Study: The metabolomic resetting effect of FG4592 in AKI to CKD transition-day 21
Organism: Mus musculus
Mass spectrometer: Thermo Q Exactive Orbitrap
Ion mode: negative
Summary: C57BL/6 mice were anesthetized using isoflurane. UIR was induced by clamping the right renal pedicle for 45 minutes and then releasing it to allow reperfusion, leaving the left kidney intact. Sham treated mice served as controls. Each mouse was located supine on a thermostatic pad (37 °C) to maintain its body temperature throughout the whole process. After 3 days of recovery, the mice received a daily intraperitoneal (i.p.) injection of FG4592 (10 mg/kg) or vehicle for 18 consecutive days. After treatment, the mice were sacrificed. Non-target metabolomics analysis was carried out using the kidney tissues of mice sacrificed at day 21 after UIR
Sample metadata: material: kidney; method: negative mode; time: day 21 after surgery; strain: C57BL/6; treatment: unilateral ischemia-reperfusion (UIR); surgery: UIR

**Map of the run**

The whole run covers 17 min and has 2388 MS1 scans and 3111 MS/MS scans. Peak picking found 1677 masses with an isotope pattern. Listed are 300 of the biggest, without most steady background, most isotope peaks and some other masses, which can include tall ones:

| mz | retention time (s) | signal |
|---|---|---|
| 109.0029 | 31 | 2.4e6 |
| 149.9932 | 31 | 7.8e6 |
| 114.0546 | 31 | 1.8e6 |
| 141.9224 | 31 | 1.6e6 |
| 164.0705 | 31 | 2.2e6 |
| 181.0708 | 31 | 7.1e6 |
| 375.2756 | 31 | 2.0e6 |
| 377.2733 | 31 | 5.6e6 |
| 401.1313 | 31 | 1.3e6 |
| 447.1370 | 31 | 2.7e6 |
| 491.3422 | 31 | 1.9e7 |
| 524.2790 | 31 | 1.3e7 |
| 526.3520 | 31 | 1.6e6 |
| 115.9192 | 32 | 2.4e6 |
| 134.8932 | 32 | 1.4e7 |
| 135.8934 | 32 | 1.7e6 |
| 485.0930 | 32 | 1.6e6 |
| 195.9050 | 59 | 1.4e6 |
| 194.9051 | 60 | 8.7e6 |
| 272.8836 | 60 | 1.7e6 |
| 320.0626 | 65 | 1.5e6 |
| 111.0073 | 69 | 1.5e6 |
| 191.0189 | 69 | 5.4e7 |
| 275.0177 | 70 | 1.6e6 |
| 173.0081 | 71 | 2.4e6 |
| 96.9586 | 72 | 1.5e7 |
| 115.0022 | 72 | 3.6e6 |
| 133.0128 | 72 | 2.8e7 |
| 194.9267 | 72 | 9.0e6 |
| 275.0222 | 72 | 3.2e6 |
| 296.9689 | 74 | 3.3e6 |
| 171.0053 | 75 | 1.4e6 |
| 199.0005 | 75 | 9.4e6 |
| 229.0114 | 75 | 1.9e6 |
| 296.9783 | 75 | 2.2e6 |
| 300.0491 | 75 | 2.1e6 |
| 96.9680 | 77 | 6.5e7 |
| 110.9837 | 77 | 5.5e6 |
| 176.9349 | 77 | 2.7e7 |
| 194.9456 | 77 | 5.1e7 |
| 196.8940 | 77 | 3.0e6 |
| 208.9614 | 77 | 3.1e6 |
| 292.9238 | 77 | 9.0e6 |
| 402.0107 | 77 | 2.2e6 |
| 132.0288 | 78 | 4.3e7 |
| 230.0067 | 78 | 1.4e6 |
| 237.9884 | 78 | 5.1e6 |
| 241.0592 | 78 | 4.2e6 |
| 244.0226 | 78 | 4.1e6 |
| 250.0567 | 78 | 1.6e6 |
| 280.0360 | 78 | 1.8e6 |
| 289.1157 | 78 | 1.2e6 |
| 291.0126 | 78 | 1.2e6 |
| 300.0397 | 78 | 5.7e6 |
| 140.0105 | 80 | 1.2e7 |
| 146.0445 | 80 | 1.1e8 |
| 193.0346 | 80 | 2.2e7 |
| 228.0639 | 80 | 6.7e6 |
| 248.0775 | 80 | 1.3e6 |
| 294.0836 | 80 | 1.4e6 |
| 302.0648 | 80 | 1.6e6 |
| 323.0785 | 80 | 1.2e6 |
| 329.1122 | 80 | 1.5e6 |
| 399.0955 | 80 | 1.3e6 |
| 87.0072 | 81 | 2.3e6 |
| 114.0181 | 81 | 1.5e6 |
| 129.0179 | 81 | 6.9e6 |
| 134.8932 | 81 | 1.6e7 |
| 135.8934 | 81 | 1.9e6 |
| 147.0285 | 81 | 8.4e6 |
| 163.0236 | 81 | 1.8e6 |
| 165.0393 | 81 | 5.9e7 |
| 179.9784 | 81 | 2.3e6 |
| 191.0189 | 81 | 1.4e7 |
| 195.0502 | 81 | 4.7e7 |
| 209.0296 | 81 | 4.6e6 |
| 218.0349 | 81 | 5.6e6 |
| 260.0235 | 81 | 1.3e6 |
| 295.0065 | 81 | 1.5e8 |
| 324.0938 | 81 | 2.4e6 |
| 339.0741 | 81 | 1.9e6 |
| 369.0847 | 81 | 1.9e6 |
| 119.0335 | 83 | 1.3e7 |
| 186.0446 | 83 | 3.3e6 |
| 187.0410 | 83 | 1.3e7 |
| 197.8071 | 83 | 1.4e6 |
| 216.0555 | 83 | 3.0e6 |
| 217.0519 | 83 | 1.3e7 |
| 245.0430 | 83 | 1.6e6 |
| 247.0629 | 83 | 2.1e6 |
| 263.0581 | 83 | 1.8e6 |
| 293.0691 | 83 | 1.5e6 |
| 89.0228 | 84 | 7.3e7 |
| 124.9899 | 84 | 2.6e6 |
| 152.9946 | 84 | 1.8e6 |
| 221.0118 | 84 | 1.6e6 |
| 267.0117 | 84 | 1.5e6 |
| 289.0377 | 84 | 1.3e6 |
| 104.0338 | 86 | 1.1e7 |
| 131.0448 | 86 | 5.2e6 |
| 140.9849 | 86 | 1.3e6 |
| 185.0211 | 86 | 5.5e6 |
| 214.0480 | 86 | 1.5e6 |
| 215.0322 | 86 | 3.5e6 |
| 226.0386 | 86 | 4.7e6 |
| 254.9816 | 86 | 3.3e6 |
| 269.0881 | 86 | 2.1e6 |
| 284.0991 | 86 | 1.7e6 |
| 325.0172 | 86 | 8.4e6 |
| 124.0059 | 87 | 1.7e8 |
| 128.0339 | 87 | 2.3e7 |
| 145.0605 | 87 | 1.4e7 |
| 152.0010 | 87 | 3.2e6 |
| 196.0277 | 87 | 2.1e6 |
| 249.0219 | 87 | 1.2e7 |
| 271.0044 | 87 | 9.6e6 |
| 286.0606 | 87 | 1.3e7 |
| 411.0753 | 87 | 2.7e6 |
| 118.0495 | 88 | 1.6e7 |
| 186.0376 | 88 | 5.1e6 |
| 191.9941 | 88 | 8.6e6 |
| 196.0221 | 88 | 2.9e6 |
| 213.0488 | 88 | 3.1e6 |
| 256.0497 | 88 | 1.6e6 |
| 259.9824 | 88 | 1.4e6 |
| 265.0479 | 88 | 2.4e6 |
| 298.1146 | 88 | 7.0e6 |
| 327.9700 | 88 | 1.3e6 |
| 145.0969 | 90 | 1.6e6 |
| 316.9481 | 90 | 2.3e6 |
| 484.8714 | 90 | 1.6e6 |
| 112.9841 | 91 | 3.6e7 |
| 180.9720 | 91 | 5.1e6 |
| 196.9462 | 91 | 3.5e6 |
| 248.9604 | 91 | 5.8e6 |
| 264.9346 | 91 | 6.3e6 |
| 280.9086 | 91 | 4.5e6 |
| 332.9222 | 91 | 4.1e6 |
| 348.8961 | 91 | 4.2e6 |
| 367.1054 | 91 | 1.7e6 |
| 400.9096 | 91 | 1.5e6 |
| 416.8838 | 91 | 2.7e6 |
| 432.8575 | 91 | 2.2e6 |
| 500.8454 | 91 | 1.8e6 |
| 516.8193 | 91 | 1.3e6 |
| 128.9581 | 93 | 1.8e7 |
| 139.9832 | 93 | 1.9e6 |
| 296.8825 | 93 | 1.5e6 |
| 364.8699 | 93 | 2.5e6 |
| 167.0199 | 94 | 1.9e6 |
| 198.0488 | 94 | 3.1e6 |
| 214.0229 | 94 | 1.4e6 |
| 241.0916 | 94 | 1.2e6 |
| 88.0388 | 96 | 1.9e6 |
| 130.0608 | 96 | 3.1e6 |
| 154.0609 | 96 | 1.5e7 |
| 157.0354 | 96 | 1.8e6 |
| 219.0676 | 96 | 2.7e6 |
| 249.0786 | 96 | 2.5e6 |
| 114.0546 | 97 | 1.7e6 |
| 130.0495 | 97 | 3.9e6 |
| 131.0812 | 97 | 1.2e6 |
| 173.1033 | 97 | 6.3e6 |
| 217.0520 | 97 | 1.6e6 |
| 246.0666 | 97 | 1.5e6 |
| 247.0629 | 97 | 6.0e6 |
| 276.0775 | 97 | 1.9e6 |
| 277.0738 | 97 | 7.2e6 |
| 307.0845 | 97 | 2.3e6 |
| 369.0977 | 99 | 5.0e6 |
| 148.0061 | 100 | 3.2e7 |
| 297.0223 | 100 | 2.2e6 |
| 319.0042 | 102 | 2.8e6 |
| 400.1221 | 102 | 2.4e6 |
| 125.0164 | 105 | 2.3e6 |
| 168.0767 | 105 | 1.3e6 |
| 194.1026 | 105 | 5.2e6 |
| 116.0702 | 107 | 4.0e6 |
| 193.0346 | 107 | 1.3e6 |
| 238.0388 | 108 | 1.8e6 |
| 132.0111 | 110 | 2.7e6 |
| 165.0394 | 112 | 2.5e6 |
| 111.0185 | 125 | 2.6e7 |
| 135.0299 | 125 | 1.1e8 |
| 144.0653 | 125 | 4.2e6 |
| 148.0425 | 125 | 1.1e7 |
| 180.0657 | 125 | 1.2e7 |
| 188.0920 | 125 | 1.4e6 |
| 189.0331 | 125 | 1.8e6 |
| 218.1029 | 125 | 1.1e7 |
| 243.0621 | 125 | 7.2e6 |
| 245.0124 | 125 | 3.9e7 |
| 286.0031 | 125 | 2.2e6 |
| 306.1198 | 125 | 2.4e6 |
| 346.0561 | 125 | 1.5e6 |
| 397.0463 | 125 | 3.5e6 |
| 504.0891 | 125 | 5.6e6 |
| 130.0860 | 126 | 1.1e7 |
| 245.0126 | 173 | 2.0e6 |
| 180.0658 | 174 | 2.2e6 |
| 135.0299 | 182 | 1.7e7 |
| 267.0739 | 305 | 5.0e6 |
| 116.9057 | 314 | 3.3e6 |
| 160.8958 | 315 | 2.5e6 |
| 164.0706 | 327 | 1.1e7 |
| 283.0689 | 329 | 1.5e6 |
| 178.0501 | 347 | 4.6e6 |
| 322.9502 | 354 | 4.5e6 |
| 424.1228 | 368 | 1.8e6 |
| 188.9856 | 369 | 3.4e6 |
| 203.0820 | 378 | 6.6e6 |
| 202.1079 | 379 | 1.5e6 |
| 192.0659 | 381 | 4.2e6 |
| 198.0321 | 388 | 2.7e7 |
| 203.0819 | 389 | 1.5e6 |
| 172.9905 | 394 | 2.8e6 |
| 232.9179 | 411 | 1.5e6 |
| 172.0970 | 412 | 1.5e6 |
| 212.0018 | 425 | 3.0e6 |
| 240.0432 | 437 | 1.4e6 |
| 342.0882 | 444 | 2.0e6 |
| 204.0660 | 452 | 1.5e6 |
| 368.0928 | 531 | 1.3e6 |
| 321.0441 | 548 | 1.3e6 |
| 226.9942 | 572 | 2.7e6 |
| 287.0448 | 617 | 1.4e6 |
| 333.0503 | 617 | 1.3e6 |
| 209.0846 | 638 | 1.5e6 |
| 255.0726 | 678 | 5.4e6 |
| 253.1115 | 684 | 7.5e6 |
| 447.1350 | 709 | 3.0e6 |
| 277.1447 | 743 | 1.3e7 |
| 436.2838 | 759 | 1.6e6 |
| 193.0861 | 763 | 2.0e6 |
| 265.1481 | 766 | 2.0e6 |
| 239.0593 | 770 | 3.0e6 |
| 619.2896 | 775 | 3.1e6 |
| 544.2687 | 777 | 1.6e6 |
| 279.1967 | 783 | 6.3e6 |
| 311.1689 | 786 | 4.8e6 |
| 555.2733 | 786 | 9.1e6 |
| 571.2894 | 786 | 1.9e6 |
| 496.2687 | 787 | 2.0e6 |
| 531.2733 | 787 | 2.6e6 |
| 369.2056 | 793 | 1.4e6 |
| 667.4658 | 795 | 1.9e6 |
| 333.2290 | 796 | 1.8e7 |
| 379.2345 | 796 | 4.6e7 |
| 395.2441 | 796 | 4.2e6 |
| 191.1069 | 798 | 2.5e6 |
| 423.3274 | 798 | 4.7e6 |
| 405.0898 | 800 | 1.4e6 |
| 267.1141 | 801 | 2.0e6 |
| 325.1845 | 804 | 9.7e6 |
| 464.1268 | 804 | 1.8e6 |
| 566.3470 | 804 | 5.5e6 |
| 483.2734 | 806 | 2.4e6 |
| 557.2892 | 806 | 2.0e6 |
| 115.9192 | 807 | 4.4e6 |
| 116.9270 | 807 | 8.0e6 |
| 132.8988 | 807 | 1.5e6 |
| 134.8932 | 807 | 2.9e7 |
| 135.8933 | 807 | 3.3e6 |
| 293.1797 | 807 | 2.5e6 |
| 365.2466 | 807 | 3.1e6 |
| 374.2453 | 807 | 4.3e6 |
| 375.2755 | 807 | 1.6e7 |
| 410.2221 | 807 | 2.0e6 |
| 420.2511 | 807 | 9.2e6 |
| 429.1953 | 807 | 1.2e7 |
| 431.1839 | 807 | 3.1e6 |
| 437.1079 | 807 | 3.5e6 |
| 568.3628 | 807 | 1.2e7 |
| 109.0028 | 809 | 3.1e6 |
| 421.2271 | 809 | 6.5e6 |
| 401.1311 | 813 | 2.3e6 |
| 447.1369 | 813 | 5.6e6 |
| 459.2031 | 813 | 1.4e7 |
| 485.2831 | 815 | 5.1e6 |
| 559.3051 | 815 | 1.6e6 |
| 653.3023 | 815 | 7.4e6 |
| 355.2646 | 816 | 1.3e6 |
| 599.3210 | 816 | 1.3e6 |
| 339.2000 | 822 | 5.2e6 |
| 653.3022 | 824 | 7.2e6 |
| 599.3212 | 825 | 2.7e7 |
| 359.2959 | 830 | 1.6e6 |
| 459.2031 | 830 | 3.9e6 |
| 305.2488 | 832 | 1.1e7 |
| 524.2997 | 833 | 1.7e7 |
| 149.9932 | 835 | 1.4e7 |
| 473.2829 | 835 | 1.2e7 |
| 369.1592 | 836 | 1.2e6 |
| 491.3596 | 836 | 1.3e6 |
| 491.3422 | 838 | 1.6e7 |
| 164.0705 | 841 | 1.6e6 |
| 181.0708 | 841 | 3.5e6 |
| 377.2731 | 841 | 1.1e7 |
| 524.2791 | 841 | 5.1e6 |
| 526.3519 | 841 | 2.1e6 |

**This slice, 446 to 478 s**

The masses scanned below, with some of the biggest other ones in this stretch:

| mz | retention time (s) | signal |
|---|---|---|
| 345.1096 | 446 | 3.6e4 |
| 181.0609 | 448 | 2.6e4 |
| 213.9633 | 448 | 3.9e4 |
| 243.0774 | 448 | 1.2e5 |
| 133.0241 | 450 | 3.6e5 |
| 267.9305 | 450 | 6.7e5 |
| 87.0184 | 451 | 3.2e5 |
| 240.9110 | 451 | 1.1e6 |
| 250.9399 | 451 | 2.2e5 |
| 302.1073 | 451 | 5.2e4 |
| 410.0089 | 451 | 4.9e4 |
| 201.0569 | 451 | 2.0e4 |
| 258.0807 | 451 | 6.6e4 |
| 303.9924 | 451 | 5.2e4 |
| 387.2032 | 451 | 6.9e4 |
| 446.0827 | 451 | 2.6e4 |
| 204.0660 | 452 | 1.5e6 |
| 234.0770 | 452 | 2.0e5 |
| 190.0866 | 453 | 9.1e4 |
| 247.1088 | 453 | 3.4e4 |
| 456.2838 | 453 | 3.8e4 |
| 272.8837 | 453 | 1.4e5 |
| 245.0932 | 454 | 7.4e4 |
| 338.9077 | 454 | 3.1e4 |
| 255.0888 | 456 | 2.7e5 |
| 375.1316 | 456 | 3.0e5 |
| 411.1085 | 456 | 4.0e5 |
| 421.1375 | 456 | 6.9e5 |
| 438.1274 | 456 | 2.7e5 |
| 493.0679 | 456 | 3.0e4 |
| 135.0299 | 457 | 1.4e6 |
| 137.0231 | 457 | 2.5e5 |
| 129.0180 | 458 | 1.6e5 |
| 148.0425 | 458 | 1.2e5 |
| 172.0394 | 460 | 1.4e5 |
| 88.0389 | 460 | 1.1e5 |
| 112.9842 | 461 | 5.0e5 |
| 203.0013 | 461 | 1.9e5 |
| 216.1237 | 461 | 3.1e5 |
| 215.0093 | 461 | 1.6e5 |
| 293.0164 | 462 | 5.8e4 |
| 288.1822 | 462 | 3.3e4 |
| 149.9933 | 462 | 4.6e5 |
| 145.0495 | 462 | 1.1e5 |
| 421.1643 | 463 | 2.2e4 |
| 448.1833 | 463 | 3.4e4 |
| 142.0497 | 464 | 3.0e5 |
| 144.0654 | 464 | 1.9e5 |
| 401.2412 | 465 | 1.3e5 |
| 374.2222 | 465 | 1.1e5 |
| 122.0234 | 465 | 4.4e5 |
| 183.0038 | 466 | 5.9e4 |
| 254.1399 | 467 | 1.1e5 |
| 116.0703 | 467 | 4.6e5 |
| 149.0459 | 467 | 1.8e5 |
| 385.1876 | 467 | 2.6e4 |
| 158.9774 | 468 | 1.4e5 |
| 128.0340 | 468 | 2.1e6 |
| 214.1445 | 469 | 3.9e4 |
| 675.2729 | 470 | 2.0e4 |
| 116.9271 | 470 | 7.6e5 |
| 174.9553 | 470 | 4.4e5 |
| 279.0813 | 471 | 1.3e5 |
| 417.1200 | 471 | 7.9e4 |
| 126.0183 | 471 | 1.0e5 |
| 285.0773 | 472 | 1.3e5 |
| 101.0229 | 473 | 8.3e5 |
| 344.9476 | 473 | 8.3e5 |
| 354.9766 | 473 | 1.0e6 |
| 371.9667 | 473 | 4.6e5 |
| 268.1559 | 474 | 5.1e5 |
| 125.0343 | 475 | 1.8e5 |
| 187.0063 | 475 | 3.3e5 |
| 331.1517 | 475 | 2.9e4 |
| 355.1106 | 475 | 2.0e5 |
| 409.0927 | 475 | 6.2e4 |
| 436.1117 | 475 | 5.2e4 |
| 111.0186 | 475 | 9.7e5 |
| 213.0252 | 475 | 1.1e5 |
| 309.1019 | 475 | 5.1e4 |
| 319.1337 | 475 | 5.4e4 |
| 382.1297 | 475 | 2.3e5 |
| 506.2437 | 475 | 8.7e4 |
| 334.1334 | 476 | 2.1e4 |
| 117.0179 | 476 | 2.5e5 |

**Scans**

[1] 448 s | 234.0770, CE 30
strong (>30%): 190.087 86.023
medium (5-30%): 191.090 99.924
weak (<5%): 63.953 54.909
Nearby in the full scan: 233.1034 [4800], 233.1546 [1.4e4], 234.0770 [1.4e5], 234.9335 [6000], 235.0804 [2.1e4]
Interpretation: C12H12NO4-; most likely C12H13NO4 as [M-H]-. No structure assigned. A better scan would help confirm this. Estimated probability 0.89.
Peak formulas, by exact mass:
  86.023 = C3H4NO2- (C9H8O2 lost)
  190.087 = C11H12NO2- (CO2 lost)
Ranked candidates for C12H13NO4 [M-H]-:
  0.24 2-(2-oxopropanoylamino)-3-phenylpropanoic acid, CC(=O)C(=O)NC(Cc1ccccc1)C(=O)O
  0.04 2-[[(2S)-oxirane-2-carbonyl]amino]-3-phenylpropanoic acid, O=C(O)C(Cc1ccccc1)NC(=O)C1CO1
  0.03 2-(2-carboxyethylideneamino)-3-phenylpropanoic acid, O=C(O)CC=NC(Cc1ccccc1)C(=O)O
  0.69 other

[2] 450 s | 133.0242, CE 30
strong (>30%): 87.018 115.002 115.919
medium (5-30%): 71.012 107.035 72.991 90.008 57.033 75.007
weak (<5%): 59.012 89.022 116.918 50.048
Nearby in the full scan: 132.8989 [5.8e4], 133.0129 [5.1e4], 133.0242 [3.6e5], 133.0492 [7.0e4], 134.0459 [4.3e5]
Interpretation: Neutral losses: CH2O2 to 87.018. Fragments with one fitting formula: 75.007 C2H3O3-, 72.991 C2HO3-, 71.012 C3H3O2-, 57.033 C3H5O-. No confident formula. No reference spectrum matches.

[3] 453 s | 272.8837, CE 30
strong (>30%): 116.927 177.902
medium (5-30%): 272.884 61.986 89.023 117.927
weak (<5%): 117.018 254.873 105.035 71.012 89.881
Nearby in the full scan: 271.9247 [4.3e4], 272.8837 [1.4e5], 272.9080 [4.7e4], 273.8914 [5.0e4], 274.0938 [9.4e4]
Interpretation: Likely inorganic or metal-containing ion. Estimated probability 0.80.

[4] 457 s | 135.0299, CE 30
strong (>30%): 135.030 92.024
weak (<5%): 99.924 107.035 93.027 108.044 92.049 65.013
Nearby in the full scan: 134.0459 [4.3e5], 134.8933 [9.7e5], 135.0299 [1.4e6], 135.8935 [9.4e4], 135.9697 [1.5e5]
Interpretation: Composition C5H3N4O-; not identified further. Estimated probability 0.97. Likely class: Imidazopyrimidines. A better scan would help confirm this.
Peak formulas, by exact mass:
  92.024 = C4H2N3- (HNCO lost)
  135.030 = precursor

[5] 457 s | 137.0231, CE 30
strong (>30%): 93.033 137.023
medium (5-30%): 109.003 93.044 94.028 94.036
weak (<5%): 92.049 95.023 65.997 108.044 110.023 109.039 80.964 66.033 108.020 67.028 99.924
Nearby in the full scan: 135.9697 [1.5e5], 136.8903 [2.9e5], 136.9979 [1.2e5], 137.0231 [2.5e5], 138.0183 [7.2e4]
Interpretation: Neutral losses: CO2 to 93.033. Ranked ion formulas (unconfirmed): C7H5O3-, score 0.88. Top candidate: [M-H]- of C7H6O3. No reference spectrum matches. The spectrum may be mixed.

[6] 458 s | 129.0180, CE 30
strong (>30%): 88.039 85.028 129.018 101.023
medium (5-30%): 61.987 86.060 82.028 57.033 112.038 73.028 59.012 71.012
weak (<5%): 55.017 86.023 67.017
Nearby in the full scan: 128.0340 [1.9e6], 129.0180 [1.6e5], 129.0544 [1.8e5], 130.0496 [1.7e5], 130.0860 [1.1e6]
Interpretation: Tentative composition C5H5O4-. May be an in-source fragment. The spectrum may be mixed.

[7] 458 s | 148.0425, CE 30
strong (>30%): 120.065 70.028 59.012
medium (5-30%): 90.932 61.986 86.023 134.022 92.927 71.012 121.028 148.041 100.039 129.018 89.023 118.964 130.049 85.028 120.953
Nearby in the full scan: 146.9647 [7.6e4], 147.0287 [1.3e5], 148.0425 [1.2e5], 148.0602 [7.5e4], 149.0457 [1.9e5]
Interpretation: Fragments with one fitting formula: 86.023 C3H4NO2-, 71.012 C3H3O2-, 70.028 C3H4NO-, 59.012 C2H3O2-. No confident formula. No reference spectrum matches. The spectrum may be mixed.

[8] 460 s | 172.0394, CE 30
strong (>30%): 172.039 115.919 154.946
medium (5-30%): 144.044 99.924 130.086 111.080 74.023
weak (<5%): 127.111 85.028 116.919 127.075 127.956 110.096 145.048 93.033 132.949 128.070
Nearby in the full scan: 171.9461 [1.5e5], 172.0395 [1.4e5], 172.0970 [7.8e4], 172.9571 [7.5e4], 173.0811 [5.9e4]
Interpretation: Tentative composition C10H6NO2-. The spectrum may be mixed.

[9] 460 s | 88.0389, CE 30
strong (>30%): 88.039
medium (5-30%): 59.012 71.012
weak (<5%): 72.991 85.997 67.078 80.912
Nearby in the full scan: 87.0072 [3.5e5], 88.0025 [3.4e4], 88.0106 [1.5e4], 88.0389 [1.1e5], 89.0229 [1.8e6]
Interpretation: Neutral losses: NH3 to 71.012. Fragments with one fitting formula: 71.012 C3H3O2-, 59.012 C2H3O2-. No confident formula. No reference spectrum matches.

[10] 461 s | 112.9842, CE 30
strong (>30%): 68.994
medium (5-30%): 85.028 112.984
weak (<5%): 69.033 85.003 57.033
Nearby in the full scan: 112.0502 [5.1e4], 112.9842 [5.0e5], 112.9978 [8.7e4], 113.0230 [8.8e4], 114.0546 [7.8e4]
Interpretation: [M-H]- of C2HF3O2, probably Trifluoroacetic acid, O=C(O)C(F)(F)F. Estimated probability 0.82.
Peak formulas, by exact mass:
  68.994 = CF3- (CO2 lost)
  112.984 = precursor
Ranked candidates for C2HF3O2 [M-H]-:
  0.82 Trifluoroacetic acid, O=C(O)C(F)(F)F
  0.18 other

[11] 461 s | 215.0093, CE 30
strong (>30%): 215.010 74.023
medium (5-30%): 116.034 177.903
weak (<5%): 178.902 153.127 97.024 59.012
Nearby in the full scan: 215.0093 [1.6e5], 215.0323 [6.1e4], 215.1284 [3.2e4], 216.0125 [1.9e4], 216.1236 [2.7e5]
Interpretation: Likely inorganic or metal-containing ion. A better scan would help confirm this. Estimated probability 0.78.

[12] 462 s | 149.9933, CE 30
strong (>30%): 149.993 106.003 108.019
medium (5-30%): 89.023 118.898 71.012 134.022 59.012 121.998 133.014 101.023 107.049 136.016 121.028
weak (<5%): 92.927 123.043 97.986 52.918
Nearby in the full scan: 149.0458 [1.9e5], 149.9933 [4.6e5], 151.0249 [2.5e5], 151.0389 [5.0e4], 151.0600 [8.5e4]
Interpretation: Neutral losses: CO to 121.998, CO2 to 106.003. Fragments with one fitting formula: 89.023 C3H5O3-, 71.012 C3H3O2-, 59.012 C2H3O2-. Possible markers: 89.023 (lactate). No confident formula. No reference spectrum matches.

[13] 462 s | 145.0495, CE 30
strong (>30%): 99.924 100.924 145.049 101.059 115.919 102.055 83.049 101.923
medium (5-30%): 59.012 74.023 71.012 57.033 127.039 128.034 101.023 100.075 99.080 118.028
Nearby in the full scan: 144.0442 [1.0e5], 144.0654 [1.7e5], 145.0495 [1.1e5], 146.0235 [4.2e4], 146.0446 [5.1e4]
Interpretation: Neutral losses: CO2 to 101.059. Fragments with one fitting formula: 101.023 C4H5O3-, 74.023 C2H4NO2-, 71.012 C3H3O2-, 59.012 C2H3O2-, 57.033 C3H5O-. Possible markers: 74.023 (glycinate). No confident formula. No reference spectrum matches. The spectrum may be mixed.

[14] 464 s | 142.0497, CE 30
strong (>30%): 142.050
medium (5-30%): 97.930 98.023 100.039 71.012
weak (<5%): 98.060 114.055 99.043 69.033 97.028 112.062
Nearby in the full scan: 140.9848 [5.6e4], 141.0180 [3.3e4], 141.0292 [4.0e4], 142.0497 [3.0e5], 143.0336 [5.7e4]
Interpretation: Tentative composition C6H8NO3-. Estimated probability 0.86.
Peak formulas, by exact mass:
  69.033 = C4H5O- (C2H3NO2 lost)
  71.012 = C3H3O2- (C3H5NO lost)
  97.028 = C5H5O2- (CH3NO lost)
  98.023 = C4H4NO2- (C2H4O lost)
  98.060 = C5H8NO- (CO2 lost)
  99.043 = C5H7O2- (HNCO lost)
  100.039 = C4H6NO2- (C2H2O lost)
  114.055 = C5H8NO2- (CO lost)
  142.050 = precursor

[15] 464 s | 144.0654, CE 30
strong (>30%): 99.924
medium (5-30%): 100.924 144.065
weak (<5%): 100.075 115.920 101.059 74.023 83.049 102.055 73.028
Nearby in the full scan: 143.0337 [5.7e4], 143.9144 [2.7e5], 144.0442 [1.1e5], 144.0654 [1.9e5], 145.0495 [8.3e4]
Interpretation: Composition C6H10NO3-; not identified further. Some main peaks are unassigned, so the spectrum may be mixed. The spectrum may be mixed.

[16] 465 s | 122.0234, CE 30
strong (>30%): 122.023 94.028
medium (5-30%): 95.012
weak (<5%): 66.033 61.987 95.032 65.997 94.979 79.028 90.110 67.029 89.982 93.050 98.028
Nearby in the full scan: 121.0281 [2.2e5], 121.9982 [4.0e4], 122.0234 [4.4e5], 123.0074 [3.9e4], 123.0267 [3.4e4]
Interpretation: C6H4NO2-; most likely C6H5NO2 as [M-H]-. No structure assigned. Estimated probability 0.89.
Peak formulas, by exact mass:
  66.033 = C4H4N- (C2O2 lost)
  94.028 = C5H4NO- (CO lost)
  95.012 = C5H3O2- (HCN lost)
  122.023 = precursor

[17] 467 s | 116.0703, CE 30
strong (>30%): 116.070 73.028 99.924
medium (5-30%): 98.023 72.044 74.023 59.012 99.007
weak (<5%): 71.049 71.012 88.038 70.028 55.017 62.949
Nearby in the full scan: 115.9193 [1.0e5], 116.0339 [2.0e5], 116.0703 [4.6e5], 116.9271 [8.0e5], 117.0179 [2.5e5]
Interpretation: C5H10NO2-; most likely C5H11NO2 as [M-H]-. No structure assigned. Estimated probability 0.85.
Peak formulas, by exact mass:
  59.012 = C2H3O2- (C3H7N lost)
  71.012 = C3H3O2- (C2H7N lost)
  71.049 = C4H7O- (CH3NO lost)
  72.044 = C3H6NO- (C2H4O lost)
  73.028 = C3H5O2- (C2H5N lost)
  74.023 = C2H4NO2- (C3H6 lost)
  88.038 = C3H6NO2- (C2H4 lost)
  116.070 = precursor

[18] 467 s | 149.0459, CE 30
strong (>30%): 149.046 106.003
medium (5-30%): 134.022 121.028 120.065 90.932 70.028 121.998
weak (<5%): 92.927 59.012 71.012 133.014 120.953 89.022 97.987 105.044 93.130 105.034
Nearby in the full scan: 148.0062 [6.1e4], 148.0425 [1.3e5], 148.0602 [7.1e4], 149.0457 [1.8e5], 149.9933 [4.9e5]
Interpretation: Tentative composition C6H5N4O-. Estimated probability 0.64.
Peak formulas, by exact mass:
  106.003 = C4N3O- (C2H5N lost)
  149.046 = precursor

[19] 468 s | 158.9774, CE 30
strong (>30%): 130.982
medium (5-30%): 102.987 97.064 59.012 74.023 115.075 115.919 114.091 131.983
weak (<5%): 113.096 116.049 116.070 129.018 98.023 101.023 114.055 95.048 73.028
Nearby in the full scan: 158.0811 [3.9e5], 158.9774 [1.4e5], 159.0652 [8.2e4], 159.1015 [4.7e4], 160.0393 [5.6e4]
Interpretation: Likely magnesium adduct ion: MgC3H3O6-. A better scan would help confirm this. Estimated probability 0.84. The spectrum may be mixed.

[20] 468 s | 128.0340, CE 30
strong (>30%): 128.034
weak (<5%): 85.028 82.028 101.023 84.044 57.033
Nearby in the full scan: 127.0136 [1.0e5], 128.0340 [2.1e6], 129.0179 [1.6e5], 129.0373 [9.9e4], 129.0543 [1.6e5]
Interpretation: Tentative composition C5H6NO3-. A better scan would help confirm this. Estimated probability 0.90.
Peak formulas, by exact mass:
  57.033 = C3H5O- (C2HNO2 lost)
  82.028 = C4H4NO- (CH2O2 lost)
  84.044 = C4H6NO- (CO2 lost)
  85.028 = C4H5O2- (HNCO lost)
  101.023 = C4H5O3- (HCN lost)
  128.034 = precursor

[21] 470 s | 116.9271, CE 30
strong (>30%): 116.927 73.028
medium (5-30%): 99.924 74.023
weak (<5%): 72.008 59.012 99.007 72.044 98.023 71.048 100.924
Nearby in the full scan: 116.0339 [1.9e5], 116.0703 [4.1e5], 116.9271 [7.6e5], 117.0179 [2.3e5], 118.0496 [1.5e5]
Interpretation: No confident formula. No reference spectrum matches.

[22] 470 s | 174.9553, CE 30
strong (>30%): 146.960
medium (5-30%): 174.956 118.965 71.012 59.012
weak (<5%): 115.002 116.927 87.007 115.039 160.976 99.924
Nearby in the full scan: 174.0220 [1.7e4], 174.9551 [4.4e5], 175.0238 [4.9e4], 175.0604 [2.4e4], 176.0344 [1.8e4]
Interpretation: Likely inorganic or metal-containing ion. Estimated probability 0.80.

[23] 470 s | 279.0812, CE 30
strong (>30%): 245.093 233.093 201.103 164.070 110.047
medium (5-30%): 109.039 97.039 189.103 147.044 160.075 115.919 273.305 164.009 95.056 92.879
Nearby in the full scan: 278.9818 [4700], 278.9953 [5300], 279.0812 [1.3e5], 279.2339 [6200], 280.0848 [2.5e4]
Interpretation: Composition C13H15N2O3S-; not identified further. Estimated probability 0.99. Likely class: Carboxylic acids and derivatives.
Peak formulas, by exact mass:
  97.039 = C4H5N2O- (C9H10O2S lost)
  109.039 = C5H5N2O- (C8H10O2S lost)
  147.044 = C9H7O2- (C4H8N2OS lost)
  160.075 = C10H10NO- (C3H5NO2S lost)
  164.070 = C9H10NO2- (C4H5NOS lost)
  189.103 = C11H13N2O- (C2H2O2S lost)
  201.103 = C12H13N2O- (CH2O2S lost)

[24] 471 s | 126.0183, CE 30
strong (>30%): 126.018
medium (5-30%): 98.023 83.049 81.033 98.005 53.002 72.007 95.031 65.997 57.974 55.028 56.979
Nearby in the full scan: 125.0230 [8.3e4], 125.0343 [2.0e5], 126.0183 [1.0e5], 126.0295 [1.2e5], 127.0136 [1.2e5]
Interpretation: Composition C5H4NO3-; not identified further. The spectrum may be mixed.

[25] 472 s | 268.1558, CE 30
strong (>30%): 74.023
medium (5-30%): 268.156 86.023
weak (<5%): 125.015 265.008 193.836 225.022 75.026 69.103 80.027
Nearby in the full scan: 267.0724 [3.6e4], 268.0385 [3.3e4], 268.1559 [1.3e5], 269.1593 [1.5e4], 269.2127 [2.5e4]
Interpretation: Fragments with one fitting formula: 86.023 C3H4NO2-, 74.023 C2H4NO2-. Possible markers: 74.023 (glycinate). Ranked ion formulas (unconfirmed): C11H26NO4S-, score 0.23; C14H22NO4-, score 0.20. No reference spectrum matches.

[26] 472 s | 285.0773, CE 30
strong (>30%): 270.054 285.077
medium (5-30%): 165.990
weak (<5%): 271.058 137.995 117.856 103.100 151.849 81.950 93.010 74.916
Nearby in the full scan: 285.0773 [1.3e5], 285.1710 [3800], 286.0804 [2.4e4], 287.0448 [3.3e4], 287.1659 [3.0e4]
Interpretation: Likely iron adduct ion: FeC13H20NONa-. Estimated probability 0.64.

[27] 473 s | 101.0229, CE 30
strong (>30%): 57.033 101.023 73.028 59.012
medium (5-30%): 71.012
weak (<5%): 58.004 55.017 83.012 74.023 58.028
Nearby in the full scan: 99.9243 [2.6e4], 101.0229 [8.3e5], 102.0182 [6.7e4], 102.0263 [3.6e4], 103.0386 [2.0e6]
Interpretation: Neutral losses: CO to 73.028, CH2O to 71.012, C2H2O to 59.012, CO2 to 57.033. Fragments with one fitting formula: 73.028 C3H5O2-, 71.012 C3H3O2-, 59.012 C2H3O2-, 57.033 C3H5O-. No confident formula. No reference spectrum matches.

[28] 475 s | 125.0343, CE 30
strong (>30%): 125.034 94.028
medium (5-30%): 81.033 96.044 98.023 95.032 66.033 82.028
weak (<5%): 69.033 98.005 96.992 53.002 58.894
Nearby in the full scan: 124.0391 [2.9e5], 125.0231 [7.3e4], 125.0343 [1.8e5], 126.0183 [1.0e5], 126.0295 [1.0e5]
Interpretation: C5H5N2O2-; most likely C5H6N2O2 as [M-H]-. No structure assigned.

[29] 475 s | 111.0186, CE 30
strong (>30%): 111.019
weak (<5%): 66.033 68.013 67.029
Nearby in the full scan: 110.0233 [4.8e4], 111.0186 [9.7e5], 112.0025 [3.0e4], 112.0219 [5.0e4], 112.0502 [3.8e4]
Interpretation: C4H3N2O2-; most likely C4H4N2O2 as [M-H]-. No structure assigned.

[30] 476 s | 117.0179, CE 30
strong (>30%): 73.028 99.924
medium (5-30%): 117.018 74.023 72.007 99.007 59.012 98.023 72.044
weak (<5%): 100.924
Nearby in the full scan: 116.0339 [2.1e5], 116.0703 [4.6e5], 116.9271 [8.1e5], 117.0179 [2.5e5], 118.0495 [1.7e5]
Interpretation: Neutral losses: CO2 to 73.028. Fragments with one fitting formula: 73.028 C3H5O2-, 72.007 C2H2NO2-, 59.012 C2H3O2-. No confident formula. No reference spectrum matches. The spectrum may be mixed.

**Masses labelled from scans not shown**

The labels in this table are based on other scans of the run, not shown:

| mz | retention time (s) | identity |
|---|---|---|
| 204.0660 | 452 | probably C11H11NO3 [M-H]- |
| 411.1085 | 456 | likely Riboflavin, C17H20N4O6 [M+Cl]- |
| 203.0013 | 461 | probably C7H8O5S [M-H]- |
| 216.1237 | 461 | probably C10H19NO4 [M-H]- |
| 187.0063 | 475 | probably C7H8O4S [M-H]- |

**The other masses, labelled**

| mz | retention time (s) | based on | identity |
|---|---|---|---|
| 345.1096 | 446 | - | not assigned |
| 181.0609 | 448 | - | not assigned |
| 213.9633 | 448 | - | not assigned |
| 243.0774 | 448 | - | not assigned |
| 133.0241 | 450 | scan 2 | not assigned |
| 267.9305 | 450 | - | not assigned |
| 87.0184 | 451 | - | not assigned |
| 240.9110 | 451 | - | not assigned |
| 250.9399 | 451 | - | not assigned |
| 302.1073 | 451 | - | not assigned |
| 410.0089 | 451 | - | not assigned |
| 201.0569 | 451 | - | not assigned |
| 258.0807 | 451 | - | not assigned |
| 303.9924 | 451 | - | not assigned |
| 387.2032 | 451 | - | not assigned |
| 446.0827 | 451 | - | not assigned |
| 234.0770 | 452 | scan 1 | probably C12H13NO4 [M-H]- |
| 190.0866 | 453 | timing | probably an in-source fragment of the molecule that gives 234.0770 (C12H13NO4) |
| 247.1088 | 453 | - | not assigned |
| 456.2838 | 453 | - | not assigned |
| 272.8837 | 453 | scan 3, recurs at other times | probably an inorganic or metal-containing ion (perhaps background, or a peak's tail) |
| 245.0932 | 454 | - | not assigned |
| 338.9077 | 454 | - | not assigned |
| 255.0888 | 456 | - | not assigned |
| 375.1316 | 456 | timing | probably [M-H]- of the molecule that gives 411.1085 (likely Riboflavin) |
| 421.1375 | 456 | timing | probably [M+HCOO]- of the molecule that gives 411.1085 (likely Riboflavin) |
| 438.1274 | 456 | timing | probably [M+NO3]- of the molecule that gives 411.1085 (likely Riboflavin) |
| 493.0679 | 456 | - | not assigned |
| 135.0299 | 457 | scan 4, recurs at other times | probably C5H3N4O- (perhaps background, or a peak's tail) |
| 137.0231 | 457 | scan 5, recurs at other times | not assigned (perhaps background, or a peak's tail) |
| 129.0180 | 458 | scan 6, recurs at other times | tentatively C5H5O4- (the spectrum may be mixed) (perhaps background, or a peak's tail) |
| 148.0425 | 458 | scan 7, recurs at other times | not assigned (perhaps background, or a peak's tail) |
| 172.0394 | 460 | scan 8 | tentatively C10H6NO2- (the spectrum may be mixed) |
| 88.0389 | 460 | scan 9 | not assigned |
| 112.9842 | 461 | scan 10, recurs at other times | likely Trifluoroacetic acid, C2HF3O2 [M-H]-, usually a lab contaminant (perhaps background, or a peak's tail) |
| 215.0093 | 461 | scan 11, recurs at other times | probably an inorganic or metal-containing ion (perhaps background, or a peak's tail) |
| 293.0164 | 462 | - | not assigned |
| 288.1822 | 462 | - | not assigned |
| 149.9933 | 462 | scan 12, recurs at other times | not assigned (perhaps background, or a peak's tail) |
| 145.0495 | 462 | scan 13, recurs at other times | not assigned (perhaps background, or a peak's tail) |
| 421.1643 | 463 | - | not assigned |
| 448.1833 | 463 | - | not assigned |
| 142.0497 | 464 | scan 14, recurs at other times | tentatively C6H8NO3- (perhaps background, or a peak's tail) |
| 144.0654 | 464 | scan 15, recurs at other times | probably C6H10NO3- (the spectrum may be mixed) (perhaps background, or a peak's tail) |
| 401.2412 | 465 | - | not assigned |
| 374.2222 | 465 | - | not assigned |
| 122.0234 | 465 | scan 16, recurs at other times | probably C6H5NO2 [M-H]- (perhaps background, or a peak's tail) |
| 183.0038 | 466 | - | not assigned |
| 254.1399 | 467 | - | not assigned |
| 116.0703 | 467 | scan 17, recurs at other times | probably C5H11NO2 [M-H]- (perhaps background, or a peak's tail) |
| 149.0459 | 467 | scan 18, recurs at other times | tentatively C6H5N4O- (perhaps background, or a peak's tail) |
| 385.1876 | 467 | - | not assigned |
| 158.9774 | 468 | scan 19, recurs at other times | probably a magnesium adduct ion (perhaps background, or a peak's tail) |
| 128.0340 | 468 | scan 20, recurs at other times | tentatively C5H6NO3- (perhaps background, or a peak's tail) |
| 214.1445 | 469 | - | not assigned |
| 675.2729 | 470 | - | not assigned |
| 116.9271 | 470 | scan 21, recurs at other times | not assigned (perhaps background, or a peak's tail) |
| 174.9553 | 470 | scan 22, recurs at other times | probably an inorganic or metal-containing ion (perhaps background, or a peak's tail) |
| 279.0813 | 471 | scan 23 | C13H15N2O3S- |
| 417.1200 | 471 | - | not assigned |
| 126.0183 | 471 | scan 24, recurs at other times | probably C5H4NO3- (the spectrum may be mixed) (perhaps background, or a peak's tail) |
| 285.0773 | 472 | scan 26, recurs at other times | probably an iron adduct ion (perhaps background, or a peak's tail) |
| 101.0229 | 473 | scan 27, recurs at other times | not assigned (perhaps background, or a peak's tail) |
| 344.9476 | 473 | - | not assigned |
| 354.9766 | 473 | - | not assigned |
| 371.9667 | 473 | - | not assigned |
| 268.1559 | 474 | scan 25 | not assigned |
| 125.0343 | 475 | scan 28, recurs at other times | probably C5H6N2O2 [M-H]- (perhaps background, or a peak's tail) |
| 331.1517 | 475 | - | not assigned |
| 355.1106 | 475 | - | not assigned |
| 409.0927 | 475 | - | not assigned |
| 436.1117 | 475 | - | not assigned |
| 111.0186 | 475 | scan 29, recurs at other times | probably C4H4N2O2 [M-H]- (perhaps background, or a peak's tail) |
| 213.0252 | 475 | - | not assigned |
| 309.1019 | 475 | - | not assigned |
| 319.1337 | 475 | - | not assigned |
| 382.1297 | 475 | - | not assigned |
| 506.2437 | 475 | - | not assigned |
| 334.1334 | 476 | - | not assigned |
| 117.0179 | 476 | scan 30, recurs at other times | not assigned (perhaps background, or a peak's tail) |

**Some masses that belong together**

- At 452 s, 2 masses probably come from one molecule, C12H13NO4: 234.0770 [M-H]- and 190.0866 fragment.
- At 456 s, 4 masses probably come from one molecule, likely Riboflavin (C17H20N4O6): 411.1085 [M+Cl]-, 375.1316 [M-H]-, 421.1375 [M+HCOO]- and 438.1274 [M+NO3]-.